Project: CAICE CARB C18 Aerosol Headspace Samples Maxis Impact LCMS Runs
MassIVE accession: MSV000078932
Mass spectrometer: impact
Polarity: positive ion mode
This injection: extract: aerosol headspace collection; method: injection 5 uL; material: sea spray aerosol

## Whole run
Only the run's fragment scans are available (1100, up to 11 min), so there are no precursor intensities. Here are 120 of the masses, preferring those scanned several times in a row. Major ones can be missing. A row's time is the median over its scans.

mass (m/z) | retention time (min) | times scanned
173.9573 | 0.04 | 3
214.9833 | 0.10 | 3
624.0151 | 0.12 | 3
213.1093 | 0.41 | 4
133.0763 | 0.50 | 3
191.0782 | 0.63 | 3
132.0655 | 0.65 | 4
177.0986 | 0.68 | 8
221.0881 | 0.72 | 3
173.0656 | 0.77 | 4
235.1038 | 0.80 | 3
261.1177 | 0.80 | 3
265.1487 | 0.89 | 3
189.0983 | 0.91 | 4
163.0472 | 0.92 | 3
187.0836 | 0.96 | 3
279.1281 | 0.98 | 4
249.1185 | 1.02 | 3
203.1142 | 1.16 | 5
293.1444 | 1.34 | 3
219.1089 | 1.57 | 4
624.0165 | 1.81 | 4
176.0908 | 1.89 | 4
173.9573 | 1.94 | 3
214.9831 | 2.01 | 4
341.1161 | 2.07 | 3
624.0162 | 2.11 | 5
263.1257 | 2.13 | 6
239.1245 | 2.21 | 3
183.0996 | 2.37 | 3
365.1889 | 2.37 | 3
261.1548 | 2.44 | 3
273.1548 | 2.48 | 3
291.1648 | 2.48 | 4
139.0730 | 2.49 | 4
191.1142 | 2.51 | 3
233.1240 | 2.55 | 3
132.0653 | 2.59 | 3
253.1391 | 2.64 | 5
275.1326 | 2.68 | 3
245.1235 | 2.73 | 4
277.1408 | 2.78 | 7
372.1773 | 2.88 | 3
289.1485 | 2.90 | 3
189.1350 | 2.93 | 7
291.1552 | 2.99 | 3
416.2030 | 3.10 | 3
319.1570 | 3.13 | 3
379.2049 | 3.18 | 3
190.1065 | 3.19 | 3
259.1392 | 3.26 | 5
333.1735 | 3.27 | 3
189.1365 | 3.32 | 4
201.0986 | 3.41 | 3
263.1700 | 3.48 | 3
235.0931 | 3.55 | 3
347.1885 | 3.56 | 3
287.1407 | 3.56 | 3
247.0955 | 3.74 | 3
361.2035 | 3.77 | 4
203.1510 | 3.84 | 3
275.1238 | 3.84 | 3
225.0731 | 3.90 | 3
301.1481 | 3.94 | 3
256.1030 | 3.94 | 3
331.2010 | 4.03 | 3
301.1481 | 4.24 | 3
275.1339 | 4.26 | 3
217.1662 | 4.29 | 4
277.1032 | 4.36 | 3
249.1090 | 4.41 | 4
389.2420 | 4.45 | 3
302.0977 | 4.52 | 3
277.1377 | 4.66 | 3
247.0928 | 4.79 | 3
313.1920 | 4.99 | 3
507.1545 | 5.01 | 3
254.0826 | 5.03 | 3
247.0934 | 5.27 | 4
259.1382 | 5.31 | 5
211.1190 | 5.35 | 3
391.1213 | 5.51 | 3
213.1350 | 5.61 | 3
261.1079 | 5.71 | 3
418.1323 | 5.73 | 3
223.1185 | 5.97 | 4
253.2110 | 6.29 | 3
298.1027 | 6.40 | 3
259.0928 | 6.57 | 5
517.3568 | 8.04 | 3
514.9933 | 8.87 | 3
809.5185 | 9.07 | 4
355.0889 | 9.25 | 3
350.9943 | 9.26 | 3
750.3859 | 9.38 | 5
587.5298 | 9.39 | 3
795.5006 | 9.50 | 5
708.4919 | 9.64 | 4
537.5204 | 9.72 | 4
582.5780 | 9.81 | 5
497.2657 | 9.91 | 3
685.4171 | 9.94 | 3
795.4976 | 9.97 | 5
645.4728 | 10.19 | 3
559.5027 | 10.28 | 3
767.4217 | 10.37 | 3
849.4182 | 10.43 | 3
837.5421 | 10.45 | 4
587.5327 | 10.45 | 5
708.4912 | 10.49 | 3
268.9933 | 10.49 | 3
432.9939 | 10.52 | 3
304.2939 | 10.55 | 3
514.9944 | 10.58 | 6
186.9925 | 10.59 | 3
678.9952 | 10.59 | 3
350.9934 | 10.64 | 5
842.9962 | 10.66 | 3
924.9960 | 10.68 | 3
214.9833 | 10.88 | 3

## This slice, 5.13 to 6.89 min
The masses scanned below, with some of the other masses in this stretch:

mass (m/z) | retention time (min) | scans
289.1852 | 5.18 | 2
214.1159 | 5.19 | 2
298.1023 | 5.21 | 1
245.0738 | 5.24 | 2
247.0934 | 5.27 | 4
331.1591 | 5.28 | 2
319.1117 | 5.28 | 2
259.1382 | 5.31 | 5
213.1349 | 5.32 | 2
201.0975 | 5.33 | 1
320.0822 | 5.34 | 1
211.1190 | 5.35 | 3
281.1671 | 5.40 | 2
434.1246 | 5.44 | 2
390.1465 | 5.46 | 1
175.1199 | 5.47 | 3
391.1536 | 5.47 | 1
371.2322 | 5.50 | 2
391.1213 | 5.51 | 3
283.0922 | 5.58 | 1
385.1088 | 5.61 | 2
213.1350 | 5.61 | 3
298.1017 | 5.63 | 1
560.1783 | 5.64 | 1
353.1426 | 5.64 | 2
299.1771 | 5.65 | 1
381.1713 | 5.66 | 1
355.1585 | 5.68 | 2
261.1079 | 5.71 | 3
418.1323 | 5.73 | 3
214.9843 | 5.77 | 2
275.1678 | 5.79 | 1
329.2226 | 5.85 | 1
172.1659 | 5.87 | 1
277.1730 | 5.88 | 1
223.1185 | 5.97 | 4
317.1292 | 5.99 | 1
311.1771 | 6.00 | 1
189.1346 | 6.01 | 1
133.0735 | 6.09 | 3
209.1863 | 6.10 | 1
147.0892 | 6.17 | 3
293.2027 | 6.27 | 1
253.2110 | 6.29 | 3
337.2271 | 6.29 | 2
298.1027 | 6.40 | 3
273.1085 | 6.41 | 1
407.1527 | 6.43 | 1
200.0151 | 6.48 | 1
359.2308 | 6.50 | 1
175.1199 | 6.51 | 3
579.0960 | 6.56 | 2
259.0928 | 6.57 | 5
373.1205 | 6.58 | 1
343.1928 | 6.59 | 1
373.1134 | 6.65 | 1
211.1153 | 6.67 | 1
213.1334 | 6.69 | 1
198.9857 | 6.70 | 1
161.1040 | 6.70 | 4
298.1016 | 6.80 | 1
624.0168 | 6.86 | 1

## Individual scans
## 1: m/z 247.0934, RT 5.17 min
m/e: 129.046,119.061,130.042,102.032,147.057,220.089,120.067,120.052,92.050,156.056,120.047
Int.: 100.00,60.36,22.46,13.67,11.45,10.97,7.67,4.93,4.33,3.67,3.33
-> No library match. Formula: undetermined.

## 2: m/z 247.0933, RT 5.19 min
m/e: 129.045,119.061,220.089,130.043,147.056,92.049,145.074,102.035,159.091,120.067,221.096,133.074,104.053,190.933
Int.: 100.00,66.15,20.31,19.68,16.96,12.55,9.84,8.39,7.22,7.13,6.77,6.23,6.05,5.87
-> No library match. Formula: undetermined.

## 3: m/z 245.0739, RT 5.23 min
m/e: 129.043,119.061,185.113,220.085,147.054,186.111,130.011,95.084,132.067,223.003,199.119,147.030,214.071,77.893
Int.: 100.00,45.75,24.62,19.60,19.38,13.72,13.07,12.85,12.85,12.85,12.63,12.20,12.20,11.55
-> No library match. Formula candidates: C13H13N2OS+, score 0.27.

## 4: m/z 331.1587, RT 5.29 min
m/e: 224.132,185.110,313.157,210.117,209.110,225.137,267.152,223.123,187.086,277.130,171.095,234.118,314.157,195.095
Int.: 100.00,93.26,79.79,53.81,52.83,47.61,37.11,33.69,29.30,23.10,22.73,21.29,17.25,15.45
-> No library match. Formula: undetermined. Losses from the precursor: 3 H2O to 277.130.

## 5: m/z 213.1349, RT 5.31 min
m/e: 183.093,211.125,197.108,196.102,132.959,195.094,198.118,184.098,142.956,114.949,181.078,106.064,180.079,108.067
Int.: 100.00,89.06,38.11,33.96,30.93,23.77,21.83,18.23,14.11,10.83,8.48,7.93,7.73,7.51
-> C14H17N2+; most likely C14H16N2 as [M+H]+. No structure assigned. Some main peaks are unassigned, so the spectrum may be mixed.

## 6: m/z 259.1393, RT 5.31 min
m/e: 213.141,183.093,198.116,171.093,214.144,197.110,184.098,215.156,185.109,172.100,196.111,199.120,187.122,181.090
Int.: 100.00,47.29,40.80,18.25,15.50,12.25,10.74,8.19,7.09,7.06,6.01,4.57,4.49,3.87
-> Reads as calcium adduct ion (CaC12H27OS+). Confidence 0.52.

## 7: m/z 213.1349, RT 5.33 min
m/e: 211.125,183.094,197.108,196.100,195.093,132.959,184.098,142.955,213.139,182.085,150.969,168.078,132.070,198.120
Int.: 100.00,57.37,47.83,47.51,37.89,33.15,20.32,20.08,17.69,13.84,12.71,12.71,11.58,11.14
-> C14H17N2+; most likely C14H16N2 as [M+H]+. No structure assigned.

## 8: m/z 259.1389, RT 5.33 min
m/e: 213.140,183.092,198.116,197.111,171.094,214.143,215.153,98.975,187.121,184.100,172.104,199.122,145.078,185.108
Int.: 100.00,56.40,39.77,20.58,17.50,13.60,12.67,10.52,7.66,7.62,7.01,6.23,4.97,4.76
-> Reads as calcium adduct ion (CaC12H27OS+). Confidence 0.52.

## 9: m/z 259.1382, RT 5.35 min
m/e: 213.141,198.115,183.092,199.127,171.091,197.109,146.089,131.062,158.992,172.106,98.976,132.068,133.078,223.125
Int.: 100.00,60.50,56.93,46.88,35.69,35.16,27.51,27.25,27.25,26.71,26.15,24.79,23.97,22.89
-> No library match. Formula: undetermined.

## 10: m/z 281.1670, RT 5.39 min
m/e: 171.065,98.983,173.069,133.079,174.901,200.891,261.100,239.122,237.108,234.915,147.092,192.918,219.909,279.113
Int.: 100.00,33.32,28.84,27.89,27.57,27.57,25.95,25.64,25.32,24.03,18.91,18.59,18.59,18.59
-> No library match. Formula: undetermined. Losses from the precursor: C3H6 to 239.122.

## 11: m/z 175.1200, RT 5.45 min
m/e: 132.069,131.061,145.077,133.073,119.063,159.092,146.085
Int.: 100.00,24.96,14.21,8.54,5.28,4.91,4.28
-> [M+H]+ of C11H14N2; best candidate, uncertain: 2-Butyl-1H-benzimidazole, CCCCc1nc2ccccc2[nH]1. This scan alone may not settle the call. Confidence 0.68.
Chance of each structure for C11H14N2 [M+H]+:
2-Butyl-1H-benzimidazole, CCCCc1nc2ccccc2[nH]1, p=68%
something else, p=32%
Peak formulas, by exact mass:
159.092: C10H11N2+

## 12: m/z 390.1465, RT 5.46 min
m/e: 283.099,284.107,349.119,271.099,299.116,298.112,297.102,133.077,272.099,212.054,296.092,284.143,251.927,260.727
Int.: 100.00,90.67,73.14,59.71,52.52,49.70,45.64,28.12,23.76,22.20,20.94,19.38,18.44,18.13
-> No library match. Formula candidates: C20H25NO5P+, score 0.37.

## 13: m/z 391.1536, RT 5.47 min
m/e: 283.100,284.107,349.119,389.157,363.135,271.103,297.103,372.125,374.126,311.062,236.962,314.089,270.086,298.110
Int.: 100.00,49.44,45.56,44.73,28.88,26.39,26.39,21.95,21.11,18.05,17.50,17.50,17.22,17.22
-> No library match. Formula candidates: C22H20FN4O2+, score 0.11. Losses from the precursor: NH3 to 374.126.

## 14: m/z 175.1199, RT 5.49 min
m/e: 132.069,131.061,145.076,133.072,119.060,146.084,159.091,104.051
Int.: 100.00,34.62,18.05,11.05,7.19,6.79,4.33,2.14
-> [M+H]+ of C11H14N2, probably 2-Butyl-1H-benzimidazole, CCCCc1nc2ccccc2[nH]1. Confidence 0.81. Class: Benzimidazoles.
Chance of each structure for C11H14N2 [M+H]+:
2-Butyl-1H-benzimidazole, CCCCc1nc2ccccc2[nH]1, p=81%
something else, p=19%
Peak formulas, by exact mass:
159.091: C10H11N2+
119.060: C7H7N2+ (piece *c1nc2ccccc2[nH]1)

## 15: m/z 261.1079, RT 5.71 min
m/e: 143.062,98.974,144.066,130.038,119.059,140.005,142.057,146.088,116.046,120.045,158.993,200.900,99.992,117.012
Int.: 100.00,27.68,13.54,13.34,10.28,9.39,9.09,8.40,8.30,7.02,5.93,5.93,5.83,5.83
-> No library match. Formula candidates: C10H17N2O6+, score 0.11.

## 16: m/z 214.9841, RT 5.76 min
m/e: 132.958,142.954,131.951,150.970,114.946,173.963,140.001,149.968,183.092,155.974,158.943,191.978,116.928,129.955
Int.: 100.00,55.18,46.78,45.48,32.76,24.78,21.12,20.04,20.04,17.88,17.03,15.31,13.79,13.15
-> Likely inorganic or metal-containing ion. This scan alone may not settle the call. Confidence 0.67.

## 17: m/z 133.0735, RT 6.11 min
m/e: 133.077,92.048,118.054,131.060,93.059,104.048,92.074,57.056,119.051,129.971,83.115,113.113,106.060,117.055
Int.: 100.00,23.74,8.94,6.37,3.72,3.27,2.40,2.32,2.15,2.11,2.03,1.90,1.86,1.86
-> Ion formula C8H9N2+; adduct and structure open. Confidence 0.91.
Peak formulas, by exact mass:
133.077: precursor
104.048: C7H6N+
92.048: C6H6N+

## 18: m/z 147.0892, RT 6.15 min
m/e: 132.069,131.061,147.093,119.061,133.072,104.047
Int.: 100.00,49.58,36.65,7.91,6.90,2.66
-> [M+H]+ of C9H10N2; best candidate, uncertain: 2-Ethylbenzimidazole, CCc1nc2ccccc2[nH]1. This scan alone may not settle the call. Confidence 0.57.
Chance of each structure for C9H10N2 [M+H]+:
2-Ethylbenzimidazole, CCc1nc2ccccc2[nH]1, p=57%
something else, p=43%
Peak formulas, by exact mass:
147.093: precursor
119.061: C7H7N2+

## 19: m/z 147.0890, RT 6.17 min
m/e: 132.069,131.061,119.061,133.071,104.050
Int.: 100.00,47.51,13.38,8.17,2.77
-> [M+H]+ of C9H10N2; best candidate, uncertain: 2-Ethylbenzimidazole, CCc1nc2ccccc2[nH]1. Confidence 0.64.
Chance of each structure for C9H10N2 [M+H]+:
2-Ethylbenzimidazole, CCc1nc2ccccc2[nH]1, p=64%
something else, p=36%
Peak formulas, by exact mass:
119.061: C7H7N2+

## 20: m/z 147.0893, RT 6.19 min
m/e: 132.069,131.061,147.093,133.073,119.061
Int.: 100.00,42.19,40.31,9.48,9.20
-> [M+H]+ of C9H10N2; best candidate, uncertain: 2-Ethylbenzimidazole, CCc1nc2ccccc2[nH]1. This scan alone may not settle the call. Confidence 0.55.
Chance of each structure for C9H10N2 [M+H]+:
2-Ethylbenzimidazole, CCc1nc2ccccc2[nH]1, p=55%
something else, p=45%
Peak formulas, by exact mass:
147.093: precursor
119.061: C7H7N2+

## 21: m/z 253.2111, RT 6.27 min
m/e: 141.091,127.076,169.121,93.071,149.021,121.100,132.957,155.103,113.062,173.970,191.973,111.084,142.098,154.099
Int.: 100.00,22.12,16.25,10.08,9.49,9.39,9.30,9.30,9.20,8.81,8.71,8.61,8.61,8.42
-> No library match. Formula: undetermined.

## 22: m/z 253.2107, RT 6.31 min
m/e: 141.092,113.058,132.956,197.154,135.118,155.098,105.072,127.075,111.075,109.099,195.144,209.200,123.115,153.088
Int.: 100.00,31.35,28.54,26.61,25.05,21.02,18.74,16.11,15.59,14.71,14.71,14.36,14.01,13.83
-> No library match. Formula: undetermined.

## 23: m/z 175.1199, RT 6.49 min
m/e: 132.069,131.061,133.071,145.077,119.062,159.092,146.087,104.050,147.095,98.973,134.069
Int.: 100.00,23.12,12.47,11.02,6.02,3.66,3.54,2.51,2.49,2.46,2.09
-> [M+H]+ of C11H14N2, probably 2-Butyl-1H-benzimidazole, CCCCc1nc2ccccc2[nH]1. Confidence 0.81. Class: Benzimidazoles.
Chance of each structure for C11H14N2 [M+H]+:
2-Butyl-1H-benzimidazole, CCCCc1nc2ccccc2[nH]1, p=81%
something else, p=19%
Peak formulas, by exact mass:
119.062: C7H7N2+ (piece *c1nc2ccccc2[nH]1)

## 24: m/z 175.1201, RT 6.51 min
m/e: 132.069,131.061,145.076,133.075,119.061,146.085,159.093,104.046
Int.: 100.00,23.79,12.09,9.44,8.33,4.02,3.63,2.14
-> [M+H]+ of C11H14N2, probably 2-Butyl-1H-benzimidazole, CCCCc1nc2ccccc2[nH]1. Confidence 0.81. Class: Benzimidazoles.
Chance of each structure for C11H14N2 [M+H]+:
2-Butyl-1H-benzimidazole, CCCCc1nc2ccccc2[nH]1, p=81%
something else, p=19%
Peak formulas, by exact mass:
119.061: C7H7N2+ (piece *c1nc2ccccc2[nH]1)

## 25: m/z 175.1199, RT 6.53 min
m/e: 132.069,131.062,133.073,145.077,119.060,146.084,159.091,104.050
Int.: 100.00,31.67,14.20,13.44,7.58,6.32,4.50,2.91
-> [M+H]+ of C11H14N2, probably 2-Butyl-1H-benzimidazole, CCCCc1nc2ccccc2[nH]1. Confidence 0.81. Class: Benzimidazoles.
Chance of each structure for C11H14N2 [M+H]+:
2-Butyl-1H-benzimidazole, CCCCc1nc2ccccc2[nH]1, p=81%
something else, p=19%
Peak formulas, by exact mass:
159.091: C10H11N2+
119.060: C7H7N2+ (piece *c1nc2ccccc2[nH]1)

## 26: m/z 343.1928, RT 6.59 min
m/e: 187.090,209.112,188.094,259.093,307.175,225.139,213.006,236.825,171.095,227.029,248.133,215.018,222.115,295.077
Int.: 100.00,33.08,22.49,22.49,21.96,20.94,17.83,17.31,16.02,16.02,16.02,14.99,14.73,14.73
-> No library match. Formula: undetermined. Losses from the precursor: 2 H2O to 307.175.

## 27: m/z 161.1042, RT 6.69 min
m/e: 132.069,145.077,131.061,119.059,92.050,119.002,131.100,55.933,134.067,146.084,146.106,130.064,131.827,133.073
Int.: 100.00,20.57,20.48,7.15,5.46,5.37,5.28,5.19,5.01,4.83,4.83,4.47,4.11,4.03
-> [M+H]+ of C10H12N2, probably 2-propyl-1H-benzimidazole, CCCc1nc2ccccc2[nH]1. Confidence 0.79.
Chance of each structure for C10H12N2 [M+H]+:
2-propyl-1H-benzimidazole, CCCc1nc2ccccc2[nH]1, p=79%
something else, p=21%
Peak formulas, by exact mass:
130.064: C9H8N+
119.059: C7H7N2+
92.050: C6H6N+

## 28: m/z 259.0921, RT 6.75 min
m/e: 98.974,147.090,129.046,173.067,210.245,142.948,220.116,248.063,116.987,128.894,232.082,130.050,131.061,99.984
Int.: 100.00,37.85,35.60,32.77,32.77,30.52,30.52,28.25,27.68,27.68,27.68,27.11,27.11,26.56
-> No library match. Formula: undetermined. Losses from the precursor: HCN to 232.082, C5H7NO3 to 130.050.

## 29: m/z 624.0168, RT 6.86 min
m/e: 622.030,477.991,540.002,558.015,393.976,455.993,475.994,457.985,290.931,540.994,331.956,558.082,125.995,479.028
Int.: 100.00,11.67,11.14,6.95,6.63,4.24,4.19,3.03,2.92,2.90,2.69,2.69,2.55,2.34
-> Likely inorganic or metal-containing ion. This scan alone may not settle the call. Confidence 0.65.

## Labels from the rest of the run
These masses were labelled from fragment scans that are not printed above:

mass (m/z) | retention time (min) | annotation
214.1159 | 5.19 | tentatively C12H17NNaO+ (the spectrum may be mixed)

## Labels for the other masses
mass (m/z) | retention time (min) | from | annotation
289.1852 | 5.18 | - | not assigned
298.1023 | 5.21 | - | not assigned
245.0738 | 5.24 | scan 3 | not assigned
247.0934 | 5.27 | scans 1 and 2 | not assigned
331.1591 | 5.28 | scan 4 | not assigned
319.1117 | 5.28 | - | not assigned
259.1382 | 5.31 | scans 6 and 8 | probably a calcium adduct ion
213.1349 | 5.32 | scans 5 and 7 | probably C14H16N2 [M+H]+ (the spectrum may be mixed)
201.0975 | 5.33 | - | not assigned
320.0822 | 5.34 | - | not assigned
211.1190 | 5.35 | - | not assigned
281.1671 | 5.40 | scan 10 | not assigned
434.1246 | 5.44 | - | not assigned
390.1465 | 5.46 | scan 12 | not assigned
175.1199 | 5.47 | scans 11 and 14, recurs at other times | likely 2-Butyl-1H-benzimidazole, C11H14N2 [M+H]+ (perhaps background, or a peak's tail)
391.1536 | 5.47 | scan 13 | not assigned
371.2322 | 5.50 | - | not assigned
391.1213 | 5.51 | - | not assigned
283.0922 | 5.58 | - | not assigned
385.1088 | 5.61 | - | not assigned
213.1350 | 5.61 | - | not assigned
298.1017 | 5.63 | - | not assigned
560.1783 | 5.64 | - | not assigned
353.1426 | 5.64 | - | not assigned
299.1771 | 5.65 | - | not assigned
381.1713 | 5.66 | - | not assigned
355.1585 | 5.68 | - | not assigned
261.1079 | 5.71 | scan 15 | not assigned
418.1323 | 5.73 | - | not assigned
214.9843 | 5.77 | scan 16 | probably an inorganic or metal-containing ion
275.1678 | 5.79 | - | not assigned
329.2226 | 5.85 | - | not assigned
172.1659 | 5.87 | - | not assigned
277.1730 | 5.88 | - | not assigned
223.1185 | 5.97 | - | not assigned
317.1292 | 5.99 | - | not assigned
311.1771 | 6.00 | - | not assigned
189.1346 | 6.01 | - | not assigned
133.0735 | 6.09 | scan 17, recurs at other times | C8H9N2+ (perhaps background, or a peak's tail)
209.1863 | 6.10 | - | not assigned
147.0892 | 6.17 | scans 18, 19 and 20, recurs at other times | tentatively 2-Ethylbenzimidazole, C9H10N2 [M+H]+ (perhaps background, or a peak's tail)
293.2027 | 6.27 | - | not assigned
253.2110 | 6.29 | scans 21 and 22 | not assigned
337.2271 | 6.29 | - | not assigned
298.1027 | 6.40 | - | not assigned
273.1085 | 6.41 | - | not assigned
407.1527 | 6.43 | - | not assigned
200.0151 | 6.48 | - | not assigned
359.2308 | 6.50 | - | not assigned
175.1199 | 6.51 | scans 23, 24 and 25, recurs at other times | likely 2-Butyl-1H-benzimidazole, C11H14N2 [M+H]+ (perhaps background, or a peak's tail)
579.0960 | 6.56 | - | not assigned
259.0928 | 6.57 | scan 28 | not assigned
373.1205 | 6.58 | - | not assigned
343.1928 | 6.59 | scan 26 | not assigned
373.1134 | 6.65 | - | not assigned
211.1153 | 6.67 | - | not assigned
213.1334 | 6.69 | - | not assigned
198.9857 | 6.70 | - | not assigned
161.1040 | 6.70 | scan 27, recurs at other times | likely 2-propyl-1H-benzimidazole, C10H12N2 [M+H]+ (perhaps background, or a peak's tail)
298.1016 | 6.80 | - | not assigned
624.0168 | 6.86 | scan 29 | probably an inorganic or metal-containing ion